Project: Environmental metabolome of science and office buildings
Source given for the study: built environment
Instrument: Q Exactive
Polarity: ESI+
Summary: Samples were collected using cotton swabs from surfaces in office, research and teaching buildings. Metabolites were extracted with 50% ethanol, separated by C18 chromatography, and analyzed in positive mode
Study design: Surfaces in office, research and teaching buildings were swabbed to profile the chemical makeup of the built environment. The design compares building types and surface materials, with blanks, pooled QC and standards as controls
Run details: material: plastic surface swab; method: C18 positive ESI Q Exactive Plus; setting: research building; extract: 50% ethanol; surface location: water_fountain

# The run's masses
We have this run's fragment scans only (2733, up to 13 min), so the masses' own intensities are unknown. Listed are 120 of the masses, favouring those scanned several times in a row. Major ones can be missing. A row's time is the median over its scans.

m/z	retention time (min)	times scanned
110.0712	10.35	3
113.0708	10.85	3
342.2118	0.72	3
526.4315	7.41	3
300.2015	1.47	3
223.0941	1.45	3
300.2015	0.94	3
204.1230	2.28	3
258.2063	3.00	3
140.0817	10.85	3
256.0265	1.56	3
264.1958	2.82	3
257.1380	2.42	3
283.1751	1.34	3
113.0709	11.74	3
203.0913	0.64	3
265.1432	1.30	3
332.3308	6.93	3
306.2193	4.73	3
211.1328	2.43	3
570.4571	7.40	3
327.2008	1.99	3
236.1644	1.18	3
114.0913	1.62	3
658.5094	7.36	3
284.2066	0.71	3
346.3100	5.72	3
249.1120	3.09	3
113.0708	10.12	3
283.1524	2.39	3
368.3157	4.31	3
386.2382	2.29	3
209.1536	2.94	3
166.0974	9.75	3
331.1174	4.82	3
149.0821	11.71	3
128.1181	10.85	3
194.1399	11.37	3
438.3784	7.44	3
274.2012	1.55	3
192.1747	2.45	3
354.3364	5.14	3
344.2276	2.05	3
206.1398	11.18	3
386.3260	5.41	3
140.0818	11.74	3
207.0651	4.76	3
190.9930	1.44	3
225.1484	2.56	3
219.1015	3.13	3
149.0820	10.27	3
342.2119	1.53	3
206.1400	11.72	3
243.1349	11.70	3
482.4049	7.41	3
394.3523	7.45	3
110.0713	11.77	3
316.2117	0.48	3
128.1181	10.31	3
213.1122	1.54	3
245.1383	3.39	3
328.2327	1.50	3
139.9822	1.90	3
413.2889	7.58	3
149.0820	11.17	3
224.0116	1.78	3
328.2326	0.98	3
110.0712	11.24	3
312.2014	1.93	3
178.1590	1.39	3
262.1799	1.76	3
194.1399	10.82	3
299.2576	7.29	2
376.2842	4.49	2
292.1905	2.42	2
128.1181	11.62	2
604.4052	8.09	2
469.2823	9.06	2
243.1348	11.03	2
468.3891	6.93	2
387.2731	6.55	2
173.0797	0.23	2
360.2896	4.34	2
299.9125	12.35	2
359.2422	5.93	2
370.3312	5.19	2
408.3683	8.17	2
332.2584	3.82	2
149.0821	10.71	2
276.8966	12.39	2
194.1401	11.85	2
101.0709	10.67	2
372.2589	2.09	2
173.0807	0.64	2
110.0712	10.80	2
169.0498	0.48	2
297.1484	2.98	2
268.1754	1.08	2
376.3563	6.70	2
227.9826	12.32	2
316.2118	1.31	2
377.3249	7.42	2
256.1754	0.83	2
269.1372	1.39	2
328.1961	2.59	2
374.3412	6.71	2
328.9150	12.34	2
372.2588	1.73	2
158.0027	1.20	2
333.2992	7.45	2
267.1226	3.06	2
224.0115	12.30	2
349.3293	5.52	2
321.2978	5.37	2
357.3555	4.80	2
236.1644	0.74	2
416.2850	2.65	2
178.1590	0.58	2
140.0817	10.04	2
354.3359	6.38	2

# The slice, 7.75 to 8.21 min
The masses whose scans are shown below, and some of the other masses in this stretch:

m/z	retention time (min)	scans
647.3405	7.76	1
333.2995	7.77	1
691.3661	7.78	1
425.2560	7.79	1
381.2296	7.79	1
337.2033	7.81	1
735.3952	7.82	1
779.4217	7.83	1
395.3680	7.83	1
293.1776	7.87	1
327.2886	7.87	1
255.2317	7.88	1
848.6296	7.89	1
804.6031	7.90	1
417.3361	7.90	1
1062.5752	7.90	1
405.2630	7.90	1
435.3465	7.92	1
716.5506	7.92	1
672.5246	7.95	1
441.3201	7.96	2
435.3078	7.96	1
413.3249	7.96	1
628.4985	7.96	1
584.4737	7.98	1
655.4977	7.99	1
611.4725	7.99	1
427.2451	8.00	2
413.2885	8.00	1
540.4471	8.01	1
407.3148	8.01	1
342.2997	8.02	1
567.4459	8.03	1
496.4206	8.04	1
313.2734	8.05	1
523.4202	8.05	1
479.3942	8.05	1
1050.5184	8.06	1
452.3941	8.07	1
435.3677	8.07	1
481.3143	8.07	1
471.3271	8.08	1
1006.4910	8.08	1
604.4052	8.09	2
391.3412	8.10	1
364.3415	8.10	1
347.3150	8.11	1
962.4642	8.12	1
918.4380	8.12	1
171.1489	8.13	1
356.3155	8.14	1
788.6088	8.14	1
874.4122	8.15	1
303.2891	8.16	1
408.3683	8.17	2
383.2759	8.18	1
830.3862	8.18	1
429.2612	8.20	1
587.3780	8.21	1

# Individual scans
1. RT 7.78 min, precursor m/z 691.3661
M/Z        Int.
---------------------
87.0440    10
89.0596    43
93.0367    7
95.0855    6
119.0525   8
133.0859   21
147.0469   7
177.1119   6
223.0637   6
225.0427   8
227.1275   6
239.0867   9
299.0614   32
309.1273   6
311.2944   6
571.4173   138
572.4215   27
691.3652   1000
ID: Low-mass fragments fit 133.0859 C6H13O3+, 89.0596 C4H9O2+, 87.0440 C4H7O2+.

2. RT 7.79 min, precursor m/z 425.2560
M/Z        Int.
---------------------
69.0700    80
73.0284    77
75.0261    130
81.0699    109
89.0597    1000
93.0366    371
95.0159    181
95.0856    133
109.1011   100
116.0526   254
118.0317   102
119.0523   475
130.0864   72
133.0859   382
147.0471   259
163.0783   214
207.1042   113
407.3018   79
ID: Low-mass fragments fit 133.0859 C6H13O3+, 130.0864 C6H12NO2+, 109.1011 C8H13+, 95.0856 C7H11+, 89.0597 C4H9O2+, 81.0699 C6H9+, 73.0284 C3H5O2+, 69.0700 C5H9+. Tentative formulas, best first: C20H41O7S+, score 0.19.

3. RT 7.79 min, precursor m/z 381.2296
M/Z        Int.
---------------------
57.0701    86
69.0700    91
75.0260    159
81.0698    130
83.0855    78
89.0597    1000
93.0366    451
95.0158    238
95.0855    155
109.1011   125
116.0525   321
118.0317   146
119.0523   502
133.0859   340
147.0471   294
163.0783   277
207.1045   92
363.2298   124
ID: Low-mass fragments fit 133.0859 C6H13O3+, 109.1011 C8H13+, 95.0855 C7H11+, 89.0597 C4H9O2+, 83.0855 C6H11+, 81.0698 C6H9+, 69.0700 C5H9+, 57.0701 C4H9+. Tentative formulas, best first: C18H37O6S+, score 0.10.

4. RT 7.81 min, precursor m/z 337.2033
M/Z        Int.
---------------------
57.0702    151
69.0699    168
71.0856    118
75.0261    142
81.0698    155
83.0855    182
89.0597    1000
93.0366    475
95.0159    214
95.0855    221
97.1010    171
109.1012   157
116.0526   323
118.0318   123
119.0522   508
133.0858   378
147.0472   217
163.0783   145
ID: Low-mass fragments fit 133.0858 C6H13O3+, 109.1012 C8H13+, 97.1010 C7H13+, 95.0855 C7H11+, 89.0597 C4H9O2+, 83.0855 C6H11+, 81.0698 C6H9+, 71.0856 C5H11+, 69.0699 C5H9+, 57.0702 C4H9+.

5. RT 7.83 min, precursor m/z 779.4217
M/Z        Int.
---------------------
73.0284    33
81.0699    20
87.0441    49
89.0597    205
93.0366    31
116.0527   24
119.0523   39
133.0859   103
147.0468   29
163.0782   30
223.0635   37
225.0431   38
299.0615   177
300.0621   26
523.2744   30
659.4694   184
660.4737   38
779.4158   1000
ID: Low-mass fragments fit 133.0859 C6H13O3+, 89.0597 C4H9O2+, 87.0441 C4H7O2+, 81.0699 C6H9+, 73.0284 C3H5O2+.

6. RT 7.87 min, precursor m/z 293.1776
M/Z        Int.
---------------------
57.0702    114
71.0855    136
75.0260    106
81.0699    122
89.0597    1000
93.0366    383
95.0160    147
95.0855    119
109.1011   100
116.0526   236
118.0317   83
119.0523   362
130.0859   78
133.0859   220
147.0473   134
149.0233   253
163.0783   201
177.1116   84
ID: Tentative formulas, best first: C14H29O4S+, score 0.61. Top candidate: [M+H]+ of C14H28O4S. If C14H29O4S+: fragments: 163.0783 C7H15O2S+, 147.0473 C6H11O2S+, 119.0523 C5H11OS+, 109.1011 C8H13+, 95.0855 C7H11+, 95.0160 C2H7O2S+, 93.0366 C3H9OS+, 81.0699 C6H9+, 75.0260 C3H7S+, 71.0855 C5H11+, 57.0702 C4H9+.

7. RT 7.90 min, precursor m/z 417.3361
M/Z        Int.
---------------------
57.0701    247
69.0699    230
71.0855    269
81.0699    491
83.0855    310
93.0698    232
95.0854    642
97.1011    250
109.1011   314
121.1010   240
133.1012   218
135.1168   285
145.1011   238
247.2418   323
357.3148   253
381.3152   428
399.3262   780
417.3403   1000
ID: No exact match. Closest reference: cholestan-6-oxo-3,5-diol (LMST01010126), CC(C)CCCC(C)C1CCC2C3CC(=O)C4(O)CC(O)CCC4(C)C3CCC12C ([M+H-H2O]+ 401.3414), shifted by +15.9949 (+O). Ion formula C27H45O3+. The link is tentative.
Fragment ions:
  57.0701: C4H9+
  69.0699: C5H9+
  71.0855: C5H11+
  81.0699: C6H9+
  83.0855: C6H11+
  93.0698: C7H9+
  95.0854: C7H11+
  97.1011: C7H13+
  109.1011: C8H13+
  121.1010: C9H13+
  133.1012: C10H13+
  135.1168: C10H15+
  145.1011: C11H13+
  381.3152: C27H41O+
  399.3262: C27H43O2+
  417.3403: precursor

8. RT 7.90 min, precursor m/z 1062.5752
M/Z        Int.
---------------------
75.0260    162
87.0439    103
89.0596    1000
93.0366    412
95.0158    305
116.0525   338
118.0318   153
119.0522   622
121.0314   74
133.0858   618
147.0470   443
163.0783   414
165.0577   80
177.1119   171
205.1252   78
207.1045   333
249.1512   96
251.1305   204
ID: Low-mass fragments fit 133.0858 C6H13O3+, 89.0596 C4H9O2+, 87.0439 C4H7O2+.

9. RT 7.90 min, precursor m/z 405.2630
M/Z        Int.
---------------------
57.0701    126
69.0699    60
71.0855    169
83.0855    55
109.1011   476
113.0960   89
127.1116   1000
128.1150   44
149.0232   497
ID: Likely formula C24H36O5 ([M+H]+, ion C24H37O5+). Likely class: Benzene and substituted derivatives.
Fragment ions:
  57.0701: C4H9+
  69.0699: C5H9+
  71.0855: C5H11+
  83.0855: C6H11+
  109.1011: C8H13+
  113.0960: C7H13O+
  127.1116: C8H15O+
  149.0232: C8H5O3+

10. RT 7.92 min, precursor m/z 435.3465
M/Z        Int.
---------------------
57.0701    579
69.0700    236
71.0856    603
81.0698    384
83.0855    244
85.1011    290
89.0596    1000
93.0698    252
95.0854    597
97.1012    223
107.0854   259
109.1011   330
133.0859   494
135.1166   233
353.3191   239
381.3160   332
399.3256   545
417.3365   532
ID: Composition C27H47O4+; not identified further.
Fragment ions:
  57.0701: C4H9+
  69.0700: C5H9+
  71.0856: C5H11+
  81.0698: C6H9+
  83.0855: C6H11+
  85.1011: C6H13+
  93.0698: C7H9+
  95.0854: C7H11+
  97.1012: C7H13+
  107.0854: C8H11+
  109.1011: C8H13+
  135.1166: C10H15+
  353.3191: C26H41+
  381.3160: C27H41O+
  399.3256: C27H43O2+
  417.3365: C27H45O3+
Possible structures for C27H46O4 [M+H]+ (probability):
  cholest-7-en-3beta,5alpha,6alpha,9alpha-tetrol, CC(C)CCCC(C)C1CCC2C3=CC(O)C4(O)CC(O)CCC4(C)C3(O)CCC21C 0.05
  CC(C)CCCC(C)C1CCC2C3CC(=O)OC4(O)CC(O)CCC4(C)C3CCC12C (in silico) 0.04
  CC(C)CCCC(C)C1CCC2C3OC(=O)CC4C(O)C(O)CCC4(C)C3CCC12C 0.04
  none of these 0.87

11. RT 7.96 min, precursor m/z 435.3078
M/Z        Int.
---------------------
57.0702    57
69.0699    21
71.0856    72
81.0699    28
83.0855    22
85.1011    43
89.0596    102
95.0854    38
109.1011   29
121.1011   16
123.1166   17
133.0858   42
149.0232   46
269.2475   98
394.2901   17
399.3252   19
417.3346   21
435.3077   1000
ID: Best ion formula, uncertain: C24H44NaO5+.
Fragment ions:
  57.0702: C4H9+
  69.0699: C5H9+
  71.0856: C5H11+
  81.0699: C6H9+
  83.0855: C6H11+
  85.1011: C6H13+
  95.0854: C7H11+
  109.1011: C8H13+
  121.1011: C9H13+
  123.1166: C9H15+
  269.2475: C17H33O2+
  435.3077: precursor

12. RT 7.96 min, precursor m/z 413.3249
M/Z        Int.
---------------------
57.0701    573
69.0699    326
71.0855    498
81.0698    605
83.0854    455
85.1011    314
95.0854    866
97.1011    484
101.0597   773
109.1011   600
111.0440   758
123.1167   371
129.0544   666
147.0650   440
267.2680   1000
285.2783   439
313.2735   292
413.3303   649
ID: Best ion formula, uncertain: C24H45O5+. Another ion of the same compound would help confirm this.
Fragment ions:
  57.0701: C4H9+
  69.0699: C5H9+
  71.0855: C5H11+
  81.0698: C6H9+
  83.0854: C6H11+
  85.1011: C6H13+
  95.0854: C7H11+
  97.1011: C7H13+
  101.0597: C5H9O2+
  109.1011: C8H13+
  111.0440: C6H7O2+
  123.1167: C9H15+
  129.0544: C6H9O3+
  147.0650: C6H11O4+
  267.2680: C18H35O+
  285.2783: C18H37O2+
  313.2735: C19H37O3+
  413.3303: precursor

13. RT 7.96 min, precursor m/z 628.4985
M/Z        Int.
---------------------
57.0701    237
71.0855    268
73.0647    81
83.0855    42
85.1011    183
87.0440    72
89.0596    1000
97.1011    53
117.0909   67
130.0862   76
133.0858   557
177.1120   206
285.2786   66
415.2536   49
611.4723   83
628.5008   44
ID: Composition C32H70NO10+; not identified further. Likely class: Organooxygen compounds.
Fragment ions:
  57.0701: C4H9+
  71.0855: C5H11+
  73.0647: C4H9O+
  83.0855: C6H11+
  85.1011: C6H13+
  87.0440: C4H7O2+
  89.0596: C4H9O2+
  97.1011: C7H13+
  117.0909: C6H13O2+
  133.0858: C6H13O3+
  177.1120: C8H17O4+
  285.2786: C18H37O2+
  415.2536: C18H39O10+
  611.4723: C32H67O10+
  628.5008: precursor

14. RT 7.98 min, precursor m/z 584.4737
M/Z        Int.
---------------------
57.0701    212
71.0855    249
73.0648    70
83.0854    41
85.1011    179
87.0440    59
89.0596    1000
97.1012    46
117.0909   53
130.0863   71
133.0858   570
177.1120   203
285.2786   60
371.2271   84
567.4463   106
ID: Composition C30H66NO9+; not identified further. Likely class: Organooxygen compounds.
Fragment ions:
  57.0701: C4H9+
  71.0855: C5H11+
  73.0648: C4H9O+
  83.0854: C6H11+
  85.1011: C6H13+
  87.0440: C4H7O2+
  89.0596: C4H9O2+
  97.1012: C7H13+
  117.0909: C6H13O2+
  133.0858: C6H13O3+
  177.1120: C8H17O4+
  285.2786: C18H37O2+
  371.2271: C16H35O9+
  567.4463: C30H63O9+

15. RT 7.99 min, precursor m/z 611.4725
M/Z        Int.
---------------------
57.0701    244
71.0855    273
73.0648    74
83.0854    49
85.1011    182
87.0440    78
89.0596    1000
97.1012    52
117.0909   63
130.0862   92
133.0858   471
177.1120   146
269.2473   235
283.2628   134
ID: [M+H]+ of C32H66O10; a weak lead is CCCCCCCCCCCCCCOCCOCCOCCOCCOCCOCCOCCOCCOCCO or something close to it. Likely class: Organooxygen compounds.
Fragment ions:
  57.0701: C4H9+
  71.0855: C5H11+
  73.0648: C4H9O+
  83.0854: C6H11+
  85.1011: C6H13+
  87.0440: C4H7O2+
  89.0596: C4H9O2+
  97.1012: C7H13+
  117.0909: C6H13O2+
  133.0858: C6H13O3+
  177.1120: C8H17O4+
  269.2473: C17H33O2+
  283.2628: C18H35O2+

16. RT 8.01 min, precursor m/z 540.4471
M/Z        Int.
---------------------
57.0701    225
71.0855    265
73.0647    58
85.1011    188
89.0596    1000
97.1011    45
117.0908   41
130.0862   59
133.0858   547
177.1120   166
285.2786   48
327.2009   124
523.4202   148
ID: Likely formula C28H58O8 ([M+NH4]+, ion C28H62NO8+). Likely class: Organooxygen compounds.
Fragment ions:
  57.0701: C4H9+
  71.0855: C5H11+
  73.0647: C4H9O+
  85.1011: C6H13+
  97.1011: C7H13+
  117.0908: C6H13O2+
  285.2786: C18H37O2+
  327.2009: C14H31O8+
  523.4202: C28H59O8+
Possible structures for C28H58O8 [M+NH4]+ (probability):
  CCCCCCCCCCCCCCOCCOCCOCCOCCOCCOCCOCCO 0.48
  none of these 0.52

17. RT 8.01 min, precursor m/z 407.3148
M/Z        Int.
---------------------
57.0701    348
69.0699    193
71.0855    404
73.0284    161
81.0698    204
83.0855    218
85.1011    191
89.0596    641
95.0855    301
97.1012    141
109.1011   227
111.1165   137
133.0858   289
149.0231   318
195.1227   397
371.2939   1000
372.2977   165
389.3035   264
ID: Likely formula C25H42O4 ([M+H]+, ion C25H43O4+).
Fragment ions:
  57.0701: C4H9+
  69.0699: C5H9+
  71.0855: C5H11+
  73.0284: C3H5O2+
  81.0698: C6H9+
  83.0855: C6H11+
  85.1011: C6H13+
  95.0855: C7H11+
  97.1012: C7H13+
  109.1011: C8H13+
  111.1165: C8H15+
  149.0231: C8H5O3+
  371.2939: C25H39O2+
  389.3035: C25H41O3+

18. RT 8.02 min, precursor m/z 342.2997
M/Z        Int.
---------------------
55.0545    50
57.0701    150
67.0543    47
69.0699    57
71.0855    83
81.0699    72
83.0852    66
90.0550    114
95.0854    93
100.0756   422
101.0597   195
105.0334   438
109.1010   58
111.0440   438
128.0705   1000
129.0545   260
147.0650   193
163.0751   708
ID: Likely formula C20H39NO3 ([M+H]+, ion C20H40NO3+). Likely class: Fatty Acyls.
Fragment ions:
  55.0545: C4H7+
  57.0701: C4H9+
  67.0543: C5H7+
  69.0699: C5H9+
  71.0855: C5H11+
  81.0699: C6H9+
  83.0852: C6H11+
  90.0550: C3H8NO2+
  95.0854: C7H11+
  100.0756: C5H10NO+
  101.0597: C5H9O2+
  105.0334: C7H5O+
  109.1010: C8H13+
  111.0440: C6H7O2+
  128.0705: C6H10NO2+
  129.0545: C6H9O3+
Possible structures for C20H39NO3 [M+H]+ (probability):
  CCCCCCCCCCCCCCOC(=O)CCCCC(N)=O (in silico) 0.07
  CCCCCCCCCCCCCCNC(=O)CCCCC(=O)O (in silico) 0.03
  none of these 0.90

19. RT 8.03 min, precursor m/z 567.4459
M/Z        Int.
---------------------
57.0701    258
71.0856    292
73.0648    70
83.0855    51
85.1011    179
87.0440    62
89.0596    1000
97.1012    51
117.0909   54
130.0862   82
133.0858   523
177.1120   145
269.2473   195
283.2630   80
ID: Likely formula C30H62O9 ([M+H]+, ion C30H63O9+). Likely class: Organooxygen compounds.
Fragment ions:
  57.0701: C4H9+
  71.0856: C5H11+
  73.0648: C4H9O+
  83.0855: C6H11+
  85.1011: C6H13+
  87.0440: C4H7O2+
  89.0596: C4H9O2+
  97.1012: C7H13+
  117.0909: C6H13O2+
  133.0858: C6H13O3+
  177.1120: C8H17O4+
  269.2473: C17H33O2+
  283.2630: C18H35O2+
Possible structures for C30H62O9 [M+H]+ (probability):
  CCCCCCCCCCCCCCOCCOCCOCCOCCOCCOCCOCCOCCO 0.51
  none of these 0.49

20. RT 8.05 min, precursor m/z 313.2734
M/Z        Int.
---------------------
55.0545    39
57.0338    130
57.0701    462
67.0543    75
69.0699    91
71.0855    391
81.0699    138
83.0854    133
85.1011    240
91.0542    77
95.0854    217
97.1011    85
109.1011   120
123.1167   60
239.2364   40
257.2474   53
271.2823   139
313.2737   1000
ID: Composition C19H37O3+; not identified further.
Fragment ions:
  55.0545: C4H7+
  57.0338: C3H5O+
  57.0701: C4H9+
  67.0543: C5H7+
  69.0699: C5H9+
  71.0855: C5H11+
  81.0699: C6H9+
  83.0854: C6H11+
  85.1011: C6H13+
  91.0542: C7H7+
  95.0854: C7H11+
  97.1011: C7H13+
  109.1011: C8H13+
  123.1167: C9H15+
  239.2364: C16H31O+
  257.2474: C16H33O2+
  313.2737: precursor

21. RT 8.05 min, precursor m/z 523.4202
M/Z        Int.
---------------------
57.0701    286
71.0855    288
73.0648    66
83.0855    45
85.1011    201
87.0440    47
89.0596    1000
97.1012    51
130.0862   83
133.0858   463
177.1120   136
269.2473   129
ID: Elutes with scan 16, and the two masses fit one molecule, C28H58O8, as [M+NH4]+ there and [M+H]+ here. So this ion is probably C28H59O8+.
Fragment ions:
  57.0701: C4H9+
  71.0855: C5H11+
  73.0648: C4H9O+
  83.0855: C6H11+
  85.1011: C6H13+
  87.0440: C4H7O2+
  97.1012: C7H13+
  269.2473: C17H33O2+

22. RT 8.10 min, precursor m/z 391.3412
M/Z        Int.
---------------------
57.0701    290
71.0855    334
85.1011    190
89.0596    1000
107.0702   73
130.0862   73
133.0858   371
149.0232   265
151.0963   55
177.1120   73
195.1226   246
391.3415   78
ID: Composition C22H47O5+; not identified further. Likely class: Organooxygen compounds.
Fragment ions:
  57.0701: C4H9+
  71.0855: C5H11+
  85.1011: C6H13+
  107.0702: C4H11O3+
  151.0963: C6H15O4+
  195.1226: C8H19O5+
  391.3415: precursor

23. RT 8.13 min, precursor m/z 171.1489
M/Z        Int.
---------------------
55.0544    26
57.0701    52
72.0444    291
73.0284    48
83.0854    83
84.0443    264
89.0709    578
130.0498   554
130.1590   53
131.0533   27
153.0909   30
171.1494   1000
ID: [M+H]+ of C9H18N2O; a weak lead is 3-Cyclohexyl-1,1-dimethylurea, CN(C)C(=O)NC1CCCCC1 or something close to it.
Fragment ions:
  55.0544: C4H7+
  57.0701: C4H9+
  72.0444: C3H6NO+
  83.0854: C6H11+
  84.0443: C4H6NO+
  89.0709: C3H9N2O+
  171.1494: precursor
Possible structures for C9H18N2O [M+H]+ (probability):
  3-Cyclohexyl-1,1-dimethylurea, CN(C)C(=O)NC1CCCCC1 0.26
  none of these 0.74

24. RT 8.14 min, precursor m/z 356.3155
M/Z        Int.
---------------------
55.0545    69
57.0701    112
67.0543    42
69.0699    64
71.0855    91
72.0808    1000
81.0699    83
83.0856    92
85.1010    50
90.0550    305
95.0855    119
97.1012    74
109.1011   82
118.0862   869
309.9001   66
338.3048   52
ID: Likely formula C21H41NO3 ([M+H]+, ion C21H42NO3+). Likely class: Carboxylic acids and derivatives.
Fragment ions:
  55.0545: C4H7+
  57.0701: C4H9+
  67.0543: C5H7+
  69.0699: C5H9+
  71.0855: C5H11+
  72.0808: C4H10N+
  81.0699: C6H9+
  83.0856: C6H11+
  85.1010: C6H13+
  90.0550: C3H8NO2+
  95.0855: C7H11+
  97.1012: C7H13+
  109.1011: C8H13+
  118.0862: C5H12NO2+
  338.3048: C21H40NO2+

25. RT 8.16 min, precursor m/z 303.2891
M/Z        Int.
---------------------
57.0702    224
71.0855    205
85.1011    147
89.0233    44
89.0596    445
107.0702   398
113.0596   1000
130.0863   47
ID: Likely formula C18H38O3 ([M+H]+, ion C18H39O3+).
Fragment ions:
  57.0702: C4H9+
  71.0855: C5H11+
  85.1011: C6H13+
  107.0702: C4H11O3+
Possible structures for C18H38O3 [M+H]+ (probability):
  2-(2-tetradecoxyethoxy)ethanol, CCCCCCCCCCCCCCOCCOCCO 0.48
  none of these 0.52

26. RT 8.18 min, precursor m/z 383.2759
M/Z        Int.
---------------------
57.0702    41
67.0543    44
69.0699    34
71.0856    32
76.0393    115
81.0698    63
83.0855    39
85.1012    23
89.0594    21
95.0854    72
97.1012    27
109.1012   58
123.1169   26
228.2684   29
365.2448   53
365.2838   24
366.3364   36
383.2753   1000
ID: Likely formula C20H40O5 ([M+Na]+, ion C20H40NaO5+). Another ion of the same compound would help confirm this.
Fragment ions:
  57.0702: C4H9+
  67.0543: C5H7+
  69.0699: C5H9+
  71.0856: C5H11+
  81.0698: C6H9+
  83.0855: C6H11+
  85.1012: C6H13+
  95.0854: C7H11+
  97.1012: C7H13+
  109.1012: C8H13+
  123.1169: C9H15+
  383.2753: precursor

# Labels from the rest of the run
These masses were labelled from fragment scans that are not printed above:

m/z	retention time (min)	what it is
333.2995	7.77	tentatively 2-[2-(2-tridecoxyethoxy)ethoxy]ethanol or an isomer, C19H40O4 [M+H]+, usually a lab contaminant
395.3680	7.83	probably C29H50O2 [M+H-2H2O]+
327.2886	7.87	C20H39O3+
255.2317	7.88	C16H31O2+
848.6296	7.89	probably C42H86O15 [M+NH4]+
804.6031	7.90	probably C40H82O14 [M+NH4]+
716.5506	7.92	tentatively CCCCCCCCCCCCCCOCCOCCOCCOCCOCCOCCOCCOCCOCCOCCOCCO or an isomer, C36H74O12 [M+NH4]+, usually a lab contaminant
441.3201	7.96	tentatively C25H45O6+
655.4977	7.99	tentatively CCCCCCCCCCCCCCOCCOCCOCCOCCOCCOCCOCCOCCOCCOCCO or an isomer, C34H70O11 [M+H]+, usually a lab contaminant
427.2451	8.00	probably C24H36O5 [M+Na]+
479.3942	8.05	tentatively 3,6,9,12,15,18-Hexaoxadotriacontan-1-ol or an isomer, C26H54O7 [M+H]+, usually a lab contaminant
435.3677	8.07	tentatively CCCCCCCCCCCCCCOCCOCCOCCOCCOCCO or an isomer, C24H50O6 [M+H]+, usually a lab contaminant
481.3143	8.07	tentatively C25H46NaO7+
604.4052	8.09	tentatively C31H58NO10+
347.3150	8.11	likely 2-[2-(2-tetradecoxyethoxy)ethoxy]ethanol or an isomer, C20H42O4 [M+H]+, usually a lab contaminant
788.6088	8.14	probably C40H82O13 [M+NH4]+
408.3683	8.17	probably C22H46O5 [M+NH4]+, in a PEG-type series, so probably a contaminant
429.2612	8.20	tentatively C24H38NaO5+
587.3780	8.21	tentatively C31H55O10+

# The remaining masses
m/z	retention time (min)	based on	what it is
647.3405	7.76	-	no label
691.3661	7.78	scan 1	no label
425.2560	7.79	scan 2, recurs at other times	no label (perhaps background, or a peak's tail)
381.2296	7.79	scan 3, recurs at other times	no label (perhaps background, or a peak's tail)
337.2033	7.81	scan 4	no label
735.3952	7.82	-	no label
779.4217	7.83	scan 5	no label
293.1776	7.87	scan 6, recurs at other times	no label (perhaps background, or a peak's tail)
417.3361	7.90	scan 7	C27H45O3+
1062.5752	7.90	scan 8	no label
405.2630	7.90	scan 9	probably C24H36O5 [M+H]+
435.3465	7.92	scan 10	C27H47O4+
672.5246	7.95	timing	probably [M+NH4]+ of the molecule that gives 655.4977 (C34H70O11), usually a lab contaminant
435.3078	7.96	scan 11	tentatively C24H44NaO5+
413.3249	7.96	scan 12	tentatively C24H45O5+
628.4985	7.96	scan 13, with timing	probably [M+NH4]+ of the molecule that gives 611.4725 (tentatively CCCCCCCCCCCCCCOCCOCCOCCOCCOCCOCCOCCOCCOCCO or an isomer), usually a lab contaminant
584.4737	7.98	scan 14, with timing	probably [M+NH4]+ of the molecule that gives 567.4459 (C30H62O9), in a PEG-type series, so probably a contaminant
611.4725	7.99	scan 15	tentatively CCCCCCCCCCCCCCOCCOCCOCCOCCOCCOCCOCCOCCOCCO or an isomer, C32H66O10 [M+H]+, usually a lab contaminant
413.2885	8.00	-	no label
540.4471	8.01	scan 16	probably C28H58O8 [M+NH4]+, in a PEG-type series, so probably a contaminant
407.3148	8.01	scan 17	probably C25H42O4 [M+H]+
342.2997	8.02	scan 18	probably C20H39NO3 [M+H]+
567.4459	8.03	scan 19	probably C30H62O9 [M+H]+, in a PEG-type series, so probably a contaminant
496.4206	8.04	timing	probably [M+NH4]+ of the molecule that gives 479.3942 (tentatively 3,6,9,12,15,18-Hexaoxadotriacontan-1-ol or an isomer), usually a lab contaminant
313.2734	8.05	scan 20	C19H37O3+
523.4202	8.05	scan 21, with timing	probably [M+H]+ of the molecule that gives 540.4471 (C28H58O8), in a PEG-type series, so probably a contaminant
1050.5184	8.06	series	probably a PEG-type polymer or detergent, in a series 44.026 Da apart in neutral mass
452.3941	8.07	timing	probably [M+NH4]+ of the molecule that gives 435.3677 (tentatively CCCCCCCCCCCCCCOCCOCCOCCOCCOCCO or an isomer), usually a lab contaminant
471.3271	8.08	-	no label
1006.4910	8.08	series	probably a PEG-type polymer or detergent, in a series 44.026 Da apart in neutral mass
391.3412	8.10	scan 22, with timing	probably [M+H]+ of the molecule that gives 408.3683 (C22H46O5), in a PEG-type series, so probably a contaminant
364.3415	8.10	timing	probably [M+NH4]+ of the molecule that gives 347.3150 (likely 2-[2-(2-tetradecoxyethoxy)ethoxy]ethanol or an isomer), usually a lab contaminant
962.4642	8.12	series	probably a PEG-type polymer or detergent, in a series 44.026 Da apart in neutral mass
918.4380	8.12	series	probably a PEG-type polymer or detergent, in a series 44.026 Da apart in neutral mass
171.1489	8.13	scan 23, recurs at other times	tentatively 3-Cyclohexyl-1,1-dimethylurea or an isomer, C9H18N2O [M+H]+ (perhaps background, or a peak's tail)
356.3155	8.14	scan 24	probably C21H41NO3 [M+H]+
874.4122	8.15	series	probably a PEG-type polymer or detergent, in a series 44.026 Da apart in neutral mass
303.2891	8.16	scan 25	probably C18H38O3 [M+H]+, in a PEG-type series, so probably a contaminant
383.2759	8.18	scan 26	probably C20H40O5 [M+Na]+
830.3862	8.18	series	probably a PEG-type polymer or detergent, in a series 44.026 Da apart in neutral mass

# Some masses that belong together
- At 7.99 min, 2 masses probably come from one molecule, tentatively CCCCCCCCCCCCCCOCCOCCOCCOCCOCCOCCOCCOCCOCCOCCO or an isomer (C34H70O11), usually a lab contaminant: 655.4977 [M+H]+ and 672.5246 [M+NH4]+.
- At 7.99 min, 2 masses probably come from one molecule, tentatively CCCCCCCCCCCCCCOCCOCCOCCOCCOCCOCCOCCOCCOCCO or an isomer (C32H66O10), usually a lab contaminant: 611.4725 [M+H]+ and 628.4985 [M+NH4]+.
- At 8.01 min, 2 masses probably come from one molecule, C28H58O8, in a PEG-type series, so probably a contaminant: 540.4471 [M+NH4]+ and 523.4202 [M+H]+.
- At 8.03 min, 2 masses probably come from one molecule, C30H62O9, in a PEG-type series, so probably a contaminant: 567.4459 [M+H]+ and 584.4737 [M+NH4]+.
- At 8.05 min, 2 masses probably come from one molecule, tentatively 3,6,9,12,15,18-Hexaoxadotriacontan-1-ol or an isomer (C26H54O7), usually a lab contaminant: 479.3942 [M+H]+ and 496.4206 [M+NH4]+.
- At 8.07 min, 2 masses probably come from one molecule, tentatively CCCCCCCCCCCCCCOCCOCCOCCOCCOCCO or an isomer (C24H50O6), usually a lab contaminant: 435.3677 [M+H]+ and 452.3941 [M+NH4]+.
- At 8.11 min, 2 masses probably come from one molecule, likely 2-[2-(2-tetradecoxyethoxy)ethoxy]ethanol or an isomer (C20H42O4), usually a lab contaminant: 347.3150 [M+H]+ and 364.3415 [M+NH4]+.
- At 8.17 min, 2 masses probably come from one molecule, C22H46O5, in a PEG-type series, so probably a contaminant: 408.3683 [M+NH4]+ and 391.3412 [M+H]+.